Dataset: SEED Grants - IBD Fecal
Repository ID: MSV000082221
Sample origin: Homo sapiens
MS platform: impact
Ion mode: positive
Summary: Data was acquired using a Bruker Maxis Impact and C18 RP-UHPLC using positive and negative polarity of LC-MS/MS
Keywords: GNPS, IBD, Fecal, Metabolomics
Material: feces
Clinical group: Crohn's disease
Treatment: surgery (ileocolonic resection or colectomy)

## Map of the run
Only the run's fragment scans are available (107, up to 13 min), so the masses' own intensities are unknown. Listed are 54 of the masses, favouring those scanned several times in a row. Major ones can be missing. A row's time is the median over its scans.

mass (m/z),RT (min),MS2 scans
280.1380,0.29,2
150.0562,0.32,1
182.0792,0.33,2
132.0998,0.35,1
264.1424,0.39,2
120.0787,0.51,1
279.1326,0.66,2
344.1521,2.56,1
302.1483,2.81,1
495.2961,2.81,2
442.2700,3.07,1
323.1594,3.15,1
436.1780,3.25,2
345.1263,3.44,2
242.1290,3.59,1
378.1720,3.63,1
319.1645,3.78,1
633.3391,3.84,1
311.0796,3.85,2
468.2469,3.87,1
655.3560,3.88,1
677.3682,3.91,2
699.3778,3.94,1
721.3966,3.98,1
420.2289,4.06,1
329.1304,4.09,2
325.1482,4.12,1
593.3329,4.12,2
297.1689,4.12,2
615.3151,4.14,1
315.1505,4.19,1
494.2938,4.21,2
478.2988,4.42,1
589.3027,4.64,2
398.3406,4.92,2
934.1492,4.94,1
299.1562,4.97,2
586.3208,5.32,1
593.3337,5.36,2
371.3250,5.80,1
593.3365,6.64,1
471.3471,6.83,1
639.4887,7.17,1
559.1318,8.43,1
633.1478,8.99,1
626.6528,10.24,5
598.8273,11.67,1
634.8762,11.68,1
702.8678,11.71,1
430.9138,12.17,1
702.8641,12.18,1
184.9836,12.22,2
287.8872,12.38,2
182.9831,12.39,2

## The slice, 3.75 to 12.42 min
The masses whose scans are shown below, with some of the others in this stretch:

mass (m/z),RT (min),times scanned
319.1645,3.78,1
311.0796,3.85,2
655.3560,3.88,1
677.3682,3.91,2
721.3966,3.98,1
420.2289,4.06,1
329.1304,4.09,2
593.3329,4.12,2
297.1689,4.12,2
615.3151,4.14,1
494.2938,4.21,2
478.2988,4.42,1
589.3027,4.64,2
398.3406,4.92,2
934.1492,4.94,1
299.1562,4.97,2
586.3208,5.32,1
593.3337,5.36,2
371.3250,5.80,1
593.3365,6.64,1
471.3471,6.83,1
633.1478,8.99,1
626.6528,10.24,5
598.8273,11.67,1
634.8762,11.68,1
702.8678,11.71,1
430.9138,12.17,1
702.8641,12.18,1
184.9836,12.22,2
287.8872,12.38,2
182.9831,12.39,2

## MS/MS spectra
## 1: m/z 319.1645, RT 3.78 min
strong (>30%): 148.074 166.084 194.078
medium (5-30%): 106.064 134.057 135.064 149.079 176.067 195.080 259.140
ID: Composition C17H23N2O4+; not identified further. This scan alone may not settle the call. Much of the strong signal is not assigned to this ion.

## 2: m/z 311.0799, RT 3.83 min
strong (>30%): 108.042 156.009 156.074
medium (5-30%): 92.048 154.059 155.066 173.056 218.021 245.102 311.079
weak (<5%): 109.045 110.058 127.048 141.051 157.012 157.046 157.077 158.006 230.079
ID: Likely Sulfadimethoxine, COc1cc(NS(=O)(=O)c2ccc(N)cc2)nc(OC)n1 (C12H14N4O4S, [M+H]+). Much of the strong signal is not assigned to this ion.

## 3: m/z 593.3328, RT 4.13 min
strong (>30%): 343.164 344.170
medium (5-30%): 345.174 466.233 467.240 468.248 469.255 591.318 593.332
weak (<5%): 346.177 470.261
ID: Ion C33H45N4O6+, likely [M+H]+ of C33H44N4O6; structure open. Likely class: Tetrapyrroles and derivatives.
Candidates for C33H44N4O6 [M+H]+, with the chance of each: CCC1=C(C)C(=O)NC1CC1=NC(=Cc2[nH]c(CC3NC(=O)C(CC)C3C)c(C)c2CCC(=O)O)C(CCC(=O)O)=C1C (in silico) (0.12); CCC=C(C)C(Cc1[nH]c(C=C2N=C(CC3NC(=O)C(C)=C3CC)C(C)=C2CCC(=O)O)c(CCC(=O)O)c1C)NC=O (0.04); other (0.84)
Peak formulas, by exact mass: 593.332: C33H45N4O6+ (precursor); 470.261: C26H36N3O5+; 469.255: C28H37O6+; 468.248: C26H34N3O5+; 467.240: C28H35O6+; 343.164: C19H23N2O4+

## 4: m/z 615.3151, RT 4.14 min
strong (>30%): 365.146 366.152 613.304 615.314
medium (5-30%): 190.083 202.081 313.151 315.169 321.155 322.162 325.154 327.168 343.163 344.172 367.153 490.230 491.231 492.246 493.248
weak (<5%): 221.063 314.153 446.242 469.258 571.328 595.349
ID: Comes out with scan 3, and the two masses fit one molecule, C33H44N4O6, as [M+H]+ there and [M+Na]+ here. Tentatively Urobilinogen, CCC1=C(C)C(Cc2[nH]c(Cc3[nH]c(CC4NC(=O)C(C)=C4CC)c(C)c3CCC(=O)O)c(CCC(=O)O)c2C)NC1=O (C33H44N4O6, [M+Na]+). Likely class: Tetrapyrroles and derivatives.
Candidates for C33H44N4O6 [M+Na]+, with the chance of each: Urobilinogen, CCC1=C(C)C(Cc2[nH]c(Cc3[nH]c(CC4NC(=O)C(C)=C4CC)c(C)c3CCC(=O)O)c(CCC(=O)O)c2C)NC1=O (0.61); CCC1=C(C)C(Cc2[nH]c(Cc3[nH]c(CC4NC(=O)C(CC)=C4C)c(C)c3CCC(=O)O)c(CCC(=O)O)c2C)NC1=O (0.05); other (0.34)
Peak formulas, by exact mass: 615.314: C33H44N4NaO6+ (precursor); 571.328: C32H44N4NaO4+ loss of CO2; 344.172: C20H23N3NaO+; 202.081: C7H12N3O4+

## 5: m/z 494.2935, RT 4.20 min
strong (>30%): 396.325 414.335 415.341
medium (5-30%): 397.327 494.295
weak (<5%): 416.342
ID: Ion C27H44NO5S+, likely [M+H]+ of C27H43NO5S; structure open.
Peak formulas, by exact mass: 494.295: C27H44NO5S+ (precursor); 414.335: C27H44NO2+ loss of SO3; 396.325: C27H42NO+ loss of H2O4S

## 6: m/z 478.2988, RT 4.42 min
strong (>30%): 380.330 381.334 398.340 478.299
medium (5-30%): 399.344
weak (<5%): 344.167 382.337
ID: Tentative composition C27H44NO4S+. Likely class: Steroids and steroid derivatives.
Peak formulas, by exact mass: 478.299: C27H44NO4S+ (precursor); 398.340: C27H44NO+ loss of SO3; 380.330: C27H42N+ loss of H2O4S

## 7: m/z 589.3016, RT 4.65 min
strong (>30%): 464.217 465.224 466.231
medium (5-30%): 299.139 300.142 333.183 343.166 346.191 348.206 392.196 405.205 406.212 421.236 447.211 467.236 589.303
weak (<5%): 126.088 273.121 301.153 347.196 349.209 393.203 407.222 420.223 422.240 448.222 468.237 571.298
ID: Ion C33H41N4O6+, likely [M+H]+ of C33H40N4O6; structure open.
Candidates for C33H40N4O6 [M+H]+, with the chance of each: CC=C1C(=CC2=NC(=Cc3[nH]c(CC4NC(=O)C(CC)=C4C)c(C)c3CCC(=O)O)C(CCC(=O)O)=C2C)NC(=O)C1C (in silico) (0.13); other (0.87)
Peak formulas, by exact mass: 589.303: C33H41N4O6+ (precursor); 466.231: C26H32N3O5+; 465.224: C28H33O6+; 405.205: C26H29O4+; 392.196: C23H26N3O3+; 348.206: C22H26N3O+; 346.191: C22H24N3O+; 299.139: C17H19N2O3+

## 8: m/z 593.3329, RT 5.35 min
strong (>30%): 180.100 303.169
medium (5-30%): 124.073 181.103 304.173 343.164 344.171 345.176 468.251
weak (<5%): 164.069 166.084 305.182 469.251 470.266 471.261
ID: Tentatively Urobilinogen, CCC1=C(C)C(Cc2[nH]c(Cc3[nH]c(CC4NC(=O)C(C)=C4CC)c(C)c3CCC(=O)O)c(CCC(=O)O)c2C)NC1=O (C33H44N4O6, [M+H]+).
Candidates for C33H44N4O6 [M+H]+, with the chance of each: Urobilinogen, CCC1=C(C)C(Cc2[nH]c(Cc3[nH]c(CC4NC(=O)C(C)=C4CC)c(C)c3CCC(=O)O)c(CCC(=O)O)c2C)NC1=O (0.65); CCC1=C(C)C(Cc2[nH]c(Cc3[nH]c(CC4NC(=O)C(CC)=C4C)c(C)c3CCC(=O)O)c(CCC(=O)O)c2C)NC1=O (0.06); other (0.29)
Peak formulas, by exact mass: 345.176: C14H25N4O6+; 343.164: C19H23N2O4+; 303.169: C17H23N2O3+

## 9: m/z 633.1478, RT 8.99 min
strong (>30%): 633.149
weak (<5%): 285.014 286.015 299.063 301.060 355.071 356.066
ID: Reads as siloxane background ion. This scan alone may not settle the call.

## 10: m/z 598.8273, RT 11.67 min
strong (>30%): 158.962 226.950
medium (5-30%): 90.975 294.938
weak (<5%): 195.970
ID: Reads as inorganic or metal-containing ion.

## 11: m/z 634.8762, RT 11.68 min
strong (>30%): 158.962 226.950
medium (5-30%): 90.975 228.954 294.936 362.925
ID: Reads as salt cluster ion.

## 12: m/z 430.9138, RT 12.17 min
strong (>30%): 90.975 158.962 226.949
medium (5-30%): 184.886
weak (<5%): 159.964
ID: Reads as salt cluster ion.

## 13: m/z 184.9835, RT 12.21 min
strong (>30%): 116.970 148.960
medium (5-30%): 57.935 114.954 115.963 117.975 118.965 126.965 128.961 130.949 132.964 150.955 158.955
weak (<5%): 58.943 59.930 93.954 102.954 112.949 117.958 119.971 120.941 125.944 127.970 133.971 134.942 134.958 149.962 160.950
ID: Reads as inorganic or metal-containing ion.

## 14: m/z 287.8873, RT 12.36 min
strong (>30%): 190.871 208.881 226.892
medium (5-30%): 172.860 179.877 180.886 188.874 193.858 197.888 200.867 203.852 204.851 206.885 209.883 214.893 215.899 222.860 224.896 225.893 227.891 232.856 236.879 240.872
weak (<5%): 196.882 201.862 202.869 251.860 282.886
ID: Reads as inorganic or metal-containing ion.

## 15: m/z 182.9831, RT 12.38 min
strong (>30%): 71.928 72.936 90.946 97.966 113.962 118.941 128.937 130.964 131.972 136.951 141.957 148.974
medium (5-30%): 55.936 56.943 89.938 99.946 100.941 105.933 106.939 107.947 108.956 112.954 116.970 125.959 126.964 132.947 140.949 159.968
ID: Reads as inorganic or metal-containing ion.

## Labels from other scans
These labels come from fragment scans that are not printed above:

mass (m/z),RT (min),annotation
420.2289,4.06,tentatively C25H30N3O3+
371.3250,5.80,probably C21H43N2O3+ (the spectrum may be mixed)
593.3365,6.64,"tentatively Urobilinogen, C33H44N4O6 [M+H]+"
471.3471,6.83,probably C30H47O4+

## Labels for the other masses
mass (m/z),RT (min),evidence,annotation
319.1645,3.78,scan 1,probably C17H23N2O4+ (the spectrum may be mixed)
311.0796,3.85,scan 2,"likely Sulfadimethoxine, C12H14N4O4S [M+H]+ (the spectrum may be mixed), often an added standard"
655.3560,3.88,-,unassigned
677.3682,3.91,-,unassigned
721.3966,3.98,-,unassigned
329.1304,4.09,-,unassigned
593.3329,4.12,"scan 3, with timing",probably [M+H]+ of the molecule that gives 615.3151 (tentatively Urobilinogen)
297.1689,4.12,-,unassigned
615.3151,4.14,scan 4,"tentatively Urobilinogen, C33H44N4O6 [M+Na]+"
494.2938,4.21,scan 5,probably C27H43NO5S [M+H]+
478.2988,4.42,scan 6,tentatively C27H44NO4S+
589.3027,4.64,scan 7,probably C33H40N4O6 [M+H]+
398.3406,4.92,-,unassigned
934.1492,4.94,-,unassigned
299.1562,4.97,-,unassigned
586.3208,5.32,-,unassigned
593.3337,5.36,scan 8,"tentatively Urobilinogen, C33H44N4O6 [M+H]+"
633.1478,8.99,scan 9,probably a siloxane background ion
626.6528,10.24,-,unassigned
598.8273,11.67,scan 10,probably an inorganic or metal-containing ion
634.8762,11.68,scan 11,probably a salt cluster ion
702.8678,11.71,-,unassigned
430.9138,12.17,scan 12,probably a salt cluster ion
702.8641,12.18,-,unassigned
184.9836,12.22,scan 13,probably an inorganic or metal-containing ion
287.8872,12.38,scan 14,probably an inorganic or metal-containing ion
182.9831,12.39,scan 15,probably an inorganic or metal-containing ion

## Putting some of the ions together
- At 4.14 min, 2 masses probably come from one molecule, tentatively Urobilinogen (C33H44N4O6): 615.3151 [M+Na]+ and 593.3329 [M+H]+.